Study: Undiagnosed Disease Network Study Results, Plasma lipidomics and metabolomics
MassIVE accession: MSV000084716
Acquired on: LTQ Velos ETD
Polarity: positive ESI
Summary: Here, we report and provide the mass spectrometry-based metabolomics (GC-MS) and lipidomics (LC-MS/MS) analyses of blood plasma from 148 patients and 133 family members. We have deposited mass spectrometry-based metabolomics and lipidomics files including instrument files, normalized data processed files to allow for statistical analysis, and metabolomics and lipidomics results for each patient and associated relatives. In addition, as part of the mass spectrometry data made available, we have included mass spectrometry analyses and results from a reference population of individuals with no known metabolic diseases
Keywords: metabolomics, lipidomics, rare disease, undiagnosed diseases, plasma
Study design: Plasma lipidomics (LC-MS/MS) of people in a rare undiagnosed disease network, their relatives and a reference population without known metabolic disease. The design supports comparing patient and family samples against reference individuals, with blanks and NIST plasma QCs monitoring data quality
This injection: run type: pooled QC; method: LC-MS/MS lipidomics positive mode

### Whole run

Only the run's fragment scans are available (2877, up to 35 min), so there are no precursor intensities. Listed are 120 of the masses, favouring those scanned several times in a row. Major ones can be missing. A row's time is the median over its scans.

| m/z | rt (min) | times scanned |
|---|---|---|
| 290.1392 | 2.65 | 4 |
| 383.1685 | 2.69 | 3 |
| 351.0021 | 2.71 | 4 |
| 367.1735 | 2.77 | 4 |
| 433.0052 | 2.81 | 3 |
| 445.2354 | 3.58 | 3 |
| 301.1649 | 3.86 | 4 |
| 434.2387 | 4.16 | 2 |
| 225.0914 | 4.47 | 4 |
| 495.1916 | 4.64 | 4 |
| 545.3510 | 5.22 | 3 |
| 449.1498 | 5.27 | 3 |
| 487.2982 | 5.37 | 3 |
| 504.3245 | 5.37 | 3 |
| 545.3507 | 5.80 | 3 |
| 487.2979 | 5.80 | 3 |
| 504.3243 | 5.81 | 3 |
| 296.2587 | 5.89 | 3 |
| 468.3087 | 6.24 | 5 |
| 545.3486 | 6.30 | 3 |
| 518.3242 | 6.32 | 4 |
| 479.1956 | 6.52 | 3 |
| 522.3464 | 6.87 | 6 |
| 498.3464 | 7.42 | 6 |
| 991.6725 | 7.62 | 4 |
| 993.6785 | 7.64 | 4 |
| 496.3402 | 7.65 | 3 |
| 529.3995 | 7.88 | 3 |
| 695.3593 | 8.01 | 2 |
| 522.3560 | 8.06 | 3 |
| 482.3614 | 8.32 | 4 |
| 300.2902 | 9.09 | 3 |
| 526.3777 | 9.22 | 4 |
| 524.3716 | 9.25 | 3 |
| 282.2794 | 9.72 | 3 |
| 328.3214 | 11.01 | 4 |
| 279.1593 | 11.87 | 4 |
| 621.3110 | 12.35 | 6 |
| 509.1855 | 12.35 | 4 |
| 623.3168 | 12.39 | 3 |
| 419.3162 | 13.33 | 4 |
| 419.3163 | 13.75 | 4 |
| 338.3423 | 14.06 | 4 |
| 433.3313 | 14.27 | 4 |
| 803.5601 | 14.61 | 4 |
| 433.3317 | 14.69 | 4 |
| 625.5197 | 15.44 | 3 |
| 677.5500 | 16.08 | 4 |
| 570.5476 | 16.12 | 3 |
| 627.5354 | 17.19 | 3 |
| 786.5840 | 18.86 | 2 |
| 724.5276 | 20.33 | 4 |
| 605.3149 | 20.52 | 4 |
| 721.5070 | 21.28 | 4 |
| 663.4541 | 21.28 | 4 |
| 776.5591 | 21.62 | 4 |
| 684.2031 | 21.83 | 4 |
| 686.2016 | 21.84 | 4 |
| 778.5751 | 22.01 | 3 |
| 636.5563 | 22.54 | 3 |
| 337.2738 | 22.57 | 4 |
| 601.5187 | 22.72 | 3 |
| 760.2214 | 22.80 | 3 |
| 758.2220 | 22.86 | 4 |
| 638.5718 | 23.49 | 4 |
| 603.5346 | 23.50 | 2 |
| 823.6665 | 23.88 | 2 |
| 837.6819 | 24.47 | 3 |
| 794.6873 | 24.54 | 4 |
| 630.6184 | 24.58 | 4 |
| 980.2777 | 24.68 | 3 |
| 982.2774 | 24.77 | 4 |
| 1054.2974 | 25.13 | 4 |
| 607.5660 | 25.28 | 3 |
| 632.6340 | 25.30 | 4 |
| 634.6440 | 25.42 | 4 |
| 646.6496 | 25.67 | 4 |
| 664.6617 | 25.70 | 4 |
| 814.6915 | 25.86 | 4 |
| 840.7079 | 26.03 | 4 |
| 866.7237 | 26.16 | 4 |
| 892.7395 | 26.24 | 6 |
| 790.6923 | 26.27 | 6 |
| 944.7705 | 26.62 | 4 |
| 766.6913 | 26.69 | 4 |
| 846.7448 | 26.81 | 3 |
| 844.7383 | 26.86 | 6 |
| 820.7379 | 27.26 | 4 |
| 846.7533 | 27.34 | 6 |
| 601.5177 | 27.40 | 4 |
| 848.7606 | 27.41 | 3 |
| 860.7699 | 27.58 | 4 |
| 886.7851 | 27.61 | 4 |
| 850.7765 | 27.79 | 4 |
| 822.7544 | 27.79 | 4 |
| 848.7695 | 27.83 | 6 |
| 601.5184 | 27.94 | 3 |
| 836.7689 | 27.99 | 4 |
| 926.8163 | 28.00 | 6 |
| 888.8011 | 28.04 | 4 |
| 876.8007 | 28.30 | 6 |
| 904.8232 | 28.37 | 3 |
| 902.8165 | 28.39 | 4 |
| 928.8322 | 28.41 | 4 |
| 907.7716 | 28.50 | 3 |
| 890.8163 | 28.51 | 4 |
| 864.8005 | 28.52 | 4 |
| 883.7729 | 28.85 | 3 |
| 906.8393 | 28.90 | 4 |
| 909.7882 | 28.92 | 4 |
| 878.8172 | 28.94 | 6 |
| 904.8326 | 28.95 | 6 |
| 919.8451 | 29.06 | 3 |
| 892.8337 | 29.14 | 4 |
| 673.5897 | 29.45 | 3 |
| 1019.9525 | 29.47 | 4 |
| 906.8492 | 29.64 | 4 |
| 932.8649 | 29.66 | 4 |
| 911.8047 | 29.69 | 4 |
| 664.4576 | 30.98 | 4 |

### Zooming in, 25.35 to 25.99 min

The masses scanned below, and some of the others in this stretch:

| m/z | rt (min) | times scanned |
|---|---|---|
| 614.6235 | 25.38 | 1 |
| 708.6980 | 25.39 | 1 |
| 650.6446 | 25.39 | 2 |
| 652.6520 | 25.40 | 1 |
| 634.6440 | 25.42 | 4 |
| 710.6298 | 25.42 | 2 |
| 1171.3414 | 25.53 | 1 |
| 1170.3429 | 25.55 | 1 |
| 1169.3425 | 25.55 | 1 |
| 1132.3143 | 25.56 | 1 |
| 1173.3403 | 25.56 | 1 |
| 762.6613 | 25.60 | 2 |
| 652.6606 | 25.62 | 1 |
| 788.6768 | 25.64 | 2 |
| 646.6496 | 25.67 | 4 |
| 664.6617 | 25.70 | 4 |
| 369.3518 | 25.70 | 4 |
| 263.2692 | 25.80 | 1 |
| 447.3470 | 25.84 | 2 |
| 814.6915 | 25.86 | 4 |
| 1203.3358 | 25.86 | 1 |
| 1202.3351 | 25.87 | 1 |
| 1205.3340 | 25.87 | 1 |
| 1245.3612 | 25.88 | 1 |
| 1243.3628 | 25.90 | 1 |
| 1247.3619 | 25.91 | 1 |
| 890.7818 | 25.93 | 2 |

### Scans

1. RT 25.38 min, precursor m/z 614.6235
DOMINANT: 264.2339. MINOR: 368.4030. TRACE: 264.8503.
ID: Ion formula C42H80NO+; adduct and structure open. This scan alone may not settle the call.

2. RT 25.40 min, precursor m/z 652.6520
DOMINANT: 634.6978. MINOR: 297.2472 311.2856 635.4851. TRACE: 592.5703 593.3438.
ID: Tentative composition C42H84NO3+. What was isolated is the M+2 isotope of that ion.

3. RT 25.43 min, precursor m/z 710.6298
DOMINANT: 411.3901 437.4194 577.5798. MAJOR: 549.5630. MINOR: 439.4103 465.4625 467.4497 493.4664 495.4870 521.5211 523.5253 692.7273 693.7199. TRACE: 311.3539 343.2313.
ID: Ion formula C43H84NO6+; adduct and structure open. This scan alone may not settle the call.

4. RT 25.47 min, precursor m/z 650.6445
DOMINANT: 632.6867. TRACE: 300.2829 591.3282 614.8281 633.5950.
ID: Ion formula C42H84NO3+; adduct and structure open. This scan alone may not settle the call. Much of the strong signal is not assigned to this ion.

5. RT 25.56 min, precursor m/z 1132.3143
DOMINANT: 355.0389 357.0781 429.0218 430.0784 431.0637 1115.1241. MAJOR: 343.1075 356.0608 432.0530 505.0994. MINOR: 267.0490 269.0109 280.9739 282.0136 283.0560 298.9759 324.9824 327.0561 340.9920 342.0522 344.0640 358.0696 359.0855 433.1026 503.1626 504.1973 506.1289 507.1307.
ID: Reads as siloxane background ion. This scan alone may not settle the call. Confidence 0.93.

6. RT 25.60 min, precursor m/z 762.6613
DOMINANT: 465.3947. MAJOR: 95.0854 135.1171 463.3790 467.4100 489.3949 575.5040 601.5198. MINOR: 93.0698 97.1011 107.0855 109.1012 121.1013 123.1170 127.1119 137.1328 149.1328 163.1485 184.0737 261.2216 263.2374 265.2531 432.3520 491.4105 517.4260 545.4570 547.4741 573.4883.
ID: Lipid: TG 44:3 (C47H84O6, [M+NH4]+).
Assigned peaks: 93.0698 C7H9+ | 95.0854 C7H11+ | 97.1011 C7H13+ | 107.0855 C8H11+ | 109.1012 C8H13+ | 121.1013 C9H13+ | 123.1170 C9H15+ | 127.1119 C8H15O+ | 135.1171 C10H15+ | 137.1328 C10H17+ | 149.1328 C11H17+ | 163.1485 C12H19+ | 261.2216 C18H29O+ | 263.2374 C18H31O+ | 265.2531 C18H33O+ | 463.3790 C29H51O4+ | 465.3947 C29H53O4+ | 467.4100 C29H55O4+ | 489.3949 C31H53O4+ | 491.4105 C31H55O4+ | 517.4260 C33H57O4+ | 545.4570 C35H61O4+ | 547.4741 C35H63O4+ | 573.4883 C37H65O4+ (C10H23NO2 lost) | 575.5040 C37H67O4+ (C10H21NO2 lost) | 601.5198 C39H69O4+ (C8H19NO2 lost)

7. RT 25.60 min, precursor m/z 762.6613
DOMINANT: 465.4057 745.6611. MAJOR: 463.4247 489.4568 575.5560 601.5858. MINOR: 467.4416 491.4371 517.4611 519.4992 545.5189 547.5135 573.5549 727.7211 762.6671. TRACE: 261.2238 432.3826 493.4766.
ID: Tentative composition C47H88NO6+.

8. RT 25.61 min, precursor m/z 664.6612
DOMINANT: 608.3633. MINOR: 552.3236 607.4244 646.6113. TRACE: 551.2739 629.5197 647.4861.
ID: Ion formula C43H86NO3+; adduct and structure open. This scan alone may not settle the call. Much of the strong signal is not assigned to this ion.

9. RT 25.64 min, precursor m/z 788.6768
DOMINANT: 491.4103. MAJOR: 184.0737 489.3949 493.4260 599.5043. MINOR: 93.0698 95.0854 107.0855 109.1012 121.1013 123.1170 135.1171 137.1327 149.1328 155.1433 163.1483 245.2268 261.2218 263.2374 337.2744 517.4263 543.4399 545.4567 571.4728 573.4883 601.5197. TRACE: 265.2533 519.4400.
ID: Lipid: TG 46:4 (C49H86O6, [M+NH4]+). Sum composition; the individual chains are not resolved.
Assigned peaks: 93.0698 C7H9+ | 95.0854 C7H11+ | 107.0855 C8H11+ | 109.1012 C8H13+ | 121.1013 C9H13+ | 123.1170 C9H15+ | 135.1171 C10H15+ | 137.1327 C10H17+ | 149.1328 C11H17+ | 155.1433 C10H19O+ | 163.1483 C12H19+ | 245.2268 C18H29+ | 261.2218 C18H29O+ | 263.2374 C18H31O+ | 265.2533 C18H33O+ | 337.2744 C21H37O3+ | 489.3949 C31H53O4+ | 491.4103 C31H55O4+ | 493.4260 C31H57O4+ | 517.4263 C33H57O4+ | 519.4400 C33H59O4+ | 543.4399 C35H59O4+ | 545.4567 C35H61O4+ | 571.4728 C37H63O4+ | 573.4883 C37H65O4+ | 599.5043 C39H67O4+ (C10H23NO2 lost) | 601.5197 C39H69O4+ (C10H21NO2 lost)

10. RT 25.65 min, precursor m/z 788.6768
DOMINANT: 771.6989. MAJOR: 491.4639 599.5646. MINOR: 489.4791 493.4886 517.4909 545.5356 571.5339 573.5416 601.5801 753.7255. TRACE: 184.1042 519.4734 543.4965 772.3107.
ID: Ion formula C49H90NO6+; adduct and structure open. This scan alone may not settle the call.

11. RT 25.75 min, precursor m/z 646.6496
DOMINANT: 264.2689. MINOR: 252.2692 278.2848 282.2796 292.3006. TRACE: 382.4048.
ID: Cer 18:1;O2/25:0, C43H85NO3, [M+H-H2O]+; ceramide by its class-specific fragments.
Assigned peaks: 252.2692 C17H34N+ | 264.2689 C18H34N+ | 278.2848 C19H36N+ | 282.2796 C18H36NO+ | 292.3006 C20H38N+

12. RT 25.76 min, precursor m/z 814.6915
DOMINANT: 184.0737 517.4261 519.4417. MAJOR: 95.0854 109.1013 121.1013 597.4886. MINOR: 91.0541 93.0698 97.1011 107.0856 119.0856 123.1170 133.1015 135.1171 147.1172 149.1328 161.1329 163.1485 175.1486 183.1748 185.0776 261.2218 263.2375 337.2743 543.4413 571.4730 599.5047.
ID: Level 3: TG 48:5 | C51H88O6 | [M+NH4]+.
Assigned peaks: 91.0541 C7H7+ | 93.0698 C7H9+ | 95.0854 C7H11+ | 97.1011 C7H13+ | 107.0856 C8H11+ | 109.1013 C8H13+ | 119.0856 C9H11+ | 121.1013 C9H13+ | 123.1170 C9H15+ | 133.1015 C10H13+ | 135.1171 C10H15+ | 147.1172 C11H15+ | 149.1328 C11H17+ | 161.1329 C12H17+ | 163.1485 C12H19+ | 175.1486 C13H19+ | 183.1748 C12H23O+ | 261.2218 C18H29O+ | 263.2375 C18H31O+ | 337.2743 C21H37O3+ | 517.4261 C33H57O4+ | 519.4417 C33H59O4+ | 543.4413 C35H59O4+ | 571.4730 C37H63O4+ | 597.4886 C39H65O4+ | 599.5047 C39H67O4+

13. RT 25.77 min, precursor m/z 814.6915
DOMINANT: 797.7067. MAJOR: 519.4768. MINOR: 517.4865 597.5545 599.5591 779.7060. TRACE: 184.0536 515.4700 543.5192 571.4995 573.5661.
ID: Ion formula C51H92NO6+; adduct and structure open. This scan alone may not settle the call. Much of the strong signal is not assigned to this ion.

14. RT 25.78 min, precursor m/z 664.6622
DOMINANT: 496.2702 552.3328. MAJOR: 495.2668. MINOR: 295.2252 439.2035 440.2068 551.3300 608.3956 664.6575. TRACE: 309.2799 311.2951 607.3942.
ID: Tentative composition C43H86NO3+. Much of the strong signal is not assigned to this ion.

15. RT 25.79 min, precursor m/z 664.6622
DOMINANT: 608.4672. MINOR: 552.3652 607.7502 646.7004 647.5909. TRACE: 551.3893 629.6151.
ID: Tentative composition C43H86NO3+. This scan alone may not settle the call. Much of the strong signal is not assigned to this ion.

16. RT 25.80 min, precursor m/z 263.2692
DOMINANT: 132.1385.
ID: Tentative composition C14H35N2O2+. Confidence 0.74.
Assigned peaks: 132.1385 C7H18NO+ (C7H17NO lost)

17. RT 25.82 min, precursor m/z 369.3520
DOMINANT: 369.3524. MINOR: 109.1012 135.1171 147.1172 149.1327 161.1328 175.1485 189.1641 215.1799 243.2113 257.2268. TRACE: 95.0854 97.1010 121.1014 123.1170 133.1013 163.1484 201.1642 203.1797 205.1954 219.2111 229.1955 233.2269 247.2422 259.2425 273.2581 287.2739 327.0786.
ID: Ion formula C27H45+; adduct and structure open. Confidence 1.00. Class: Steroids and steroid derivatives.
Assigned peaks: 95.0854 C7H11+ | 97.1010 C7H13+ | 109.1012 C8H13+ | 121.1014 C9H13+ | 123.1170 C9H15+ | 133.1013 C10H13+ | 135.1171 C10H15+ | 147.1172 C11H15+ | 149.1327 C11H17+ | 161.1328 C12H17+ | 163.1484 C12H19+ | 175.1485 C13H19+ (C14H26 lost) | 189.1641 C14H21+ (C13H24 lost) | 201.1642 C15H21+ (C12H24 lost) | 203.1797 C15H23+ (C12H22 lost) | 205.1954 C15H25+ (C12H20 lost) | 215.1799 C16H23+ (C11H22 lost) | 219.2111 C16H27+ (C11H18 lost) | 229.1955 C17H25+ (C10H20 lost) | 233.2269 C17H29+ (C10H16 lost) | 243.2113 C18H27+ (C9H18 lost) | 247.2422 C18H31+ (C9H14 lost) | 257.2268 C19H29+ (C8H16 lost) | 259.2425 C19H31+ (C8H14 lost) | 273.2581 C20H33+ (C7H12 lost) | 287.2739 C21H35+ (C6H10 lost) | 369.3524 C27H45+ (precursor)

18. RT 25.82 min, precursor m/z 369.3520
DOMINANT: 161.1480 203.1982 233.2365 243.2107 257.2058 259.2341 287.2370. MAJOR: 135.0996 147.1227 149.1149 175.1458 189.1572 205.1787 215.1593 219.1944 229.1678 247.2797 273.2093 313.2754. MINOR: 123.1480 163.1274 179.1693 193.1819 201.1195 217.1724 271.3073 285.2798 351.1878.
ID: Tentative composition C27H45+. Much of the strong signal is not assigned to this ion.

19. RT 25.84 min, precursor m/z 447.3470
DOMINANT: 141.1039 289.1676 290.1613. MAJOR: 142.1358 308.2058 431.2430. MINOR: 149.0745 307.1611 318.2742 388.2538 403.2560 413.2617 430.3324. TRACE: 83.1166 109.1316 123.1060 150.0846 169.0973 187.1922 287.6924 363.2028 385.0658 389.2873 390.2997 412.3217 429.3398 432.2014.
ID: Tentative composition C28H47O4+. This scan alone may not settle the call. Much of the strong signal is not assigned to this ion.

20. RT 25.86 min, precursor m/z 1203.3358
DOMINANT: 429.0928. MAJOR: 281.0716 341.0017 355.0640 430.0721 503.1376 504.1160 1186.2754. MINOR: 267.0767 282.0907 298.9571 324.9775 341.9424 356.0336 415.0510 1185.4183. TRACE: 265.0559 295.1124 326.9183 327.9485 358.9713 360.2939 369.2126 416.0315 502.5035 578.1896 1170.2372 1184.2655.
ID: Reads as siloxane background ion. This scan alone may not settle the call. Confidence 0.93.

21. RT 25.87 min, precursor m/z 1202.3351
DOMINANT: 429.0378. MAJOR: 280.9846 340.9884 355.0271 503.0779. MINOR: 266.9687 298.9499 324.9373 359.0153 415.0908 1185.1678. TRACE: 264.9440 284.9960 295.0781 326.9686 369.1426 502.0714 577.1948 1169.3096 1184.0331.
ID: Reads as siloxane background ion. This scan alone may not settle the call. Confidence 0.93.

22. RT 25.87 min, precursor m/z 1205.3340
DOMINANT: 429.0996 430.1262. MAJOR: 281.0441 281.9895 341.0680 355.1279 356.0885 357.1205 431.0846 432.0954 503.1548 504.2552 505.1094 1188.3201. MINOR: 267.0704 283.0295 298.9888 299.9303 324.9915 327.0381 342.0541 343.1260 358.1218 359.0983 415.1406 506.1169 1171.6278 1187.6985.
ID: Reads as siloxane background ion. This scan alone may not settle the call. Confidence 0.93.

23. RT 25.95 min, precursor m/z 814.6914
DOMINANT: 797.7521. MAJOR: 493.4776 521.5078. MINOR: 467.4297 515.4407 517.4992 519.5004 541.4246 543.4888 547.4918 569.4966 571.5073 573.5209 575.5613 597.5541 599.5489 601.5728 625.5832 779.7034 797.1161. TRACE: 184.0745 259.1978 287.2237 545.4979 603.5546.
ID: Tentative composition C51H92NO6+.

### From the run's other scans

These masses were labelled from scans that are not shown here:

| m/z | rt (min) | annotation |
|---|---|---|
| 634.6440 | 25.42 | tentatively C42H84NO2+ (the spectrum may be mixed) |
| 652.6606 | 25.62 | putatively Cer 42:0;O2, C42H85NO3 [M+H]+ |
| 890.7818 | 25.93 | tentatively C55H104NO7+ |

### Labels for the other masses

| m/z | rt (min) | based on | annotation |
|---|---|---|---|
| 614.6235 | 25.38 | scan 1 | probably C42H80NO+ |
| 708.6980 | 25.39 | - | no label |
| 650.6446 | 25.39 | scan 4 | probably C42H84NO3+ (the spectrum may be mixed) |
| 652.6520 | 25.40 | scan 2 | perhaps an isotope peak of C42H84NO3+ |
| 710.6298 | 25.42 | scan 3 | probably C43H84NO6+ |
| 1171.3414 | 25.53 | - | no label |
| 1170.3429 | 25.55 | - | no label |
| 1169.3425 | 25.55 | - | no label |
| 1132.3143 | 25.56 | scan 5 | probably a siloxane background ion |
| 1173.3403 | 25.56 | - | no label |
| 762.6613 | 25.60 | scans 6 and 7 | TG 44:3, C47H84O6 [M+NH4]+ |
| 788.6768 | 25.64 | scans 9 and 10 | TG 46:4, C49H86O6 [M+NH4]+ |
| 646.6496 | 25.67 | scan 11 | Cer 18:1;O2/25:0, C43H85NO3 [M+H-H2O]+ |
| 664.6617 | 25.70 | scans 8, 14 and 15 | probably C43H86NO3+ (the spectrum may be mixed) |
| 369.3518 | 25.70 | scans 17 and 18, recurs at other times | C27H45+ (perhaps background, or a peak's tail) |
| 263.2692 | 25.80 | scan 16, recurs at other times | tentatively C14H35N2O2+ (perhaps background, or a peak's tail) |
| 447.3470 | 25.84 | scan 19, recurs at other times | tentatively C28H47O4+ (the spectrum may be mixed) (perhaps background, or a peak's tail) |
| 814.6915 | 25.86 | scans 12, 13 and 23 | TG 48:5, C51H88O6 [M+NH4]+ |
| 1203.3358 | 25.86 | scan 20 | probably a siloxane background ion |
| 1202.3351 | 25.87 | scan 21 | probably a siloxane background ion |
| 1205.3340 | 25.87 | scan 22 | probably a siloxane background ion |
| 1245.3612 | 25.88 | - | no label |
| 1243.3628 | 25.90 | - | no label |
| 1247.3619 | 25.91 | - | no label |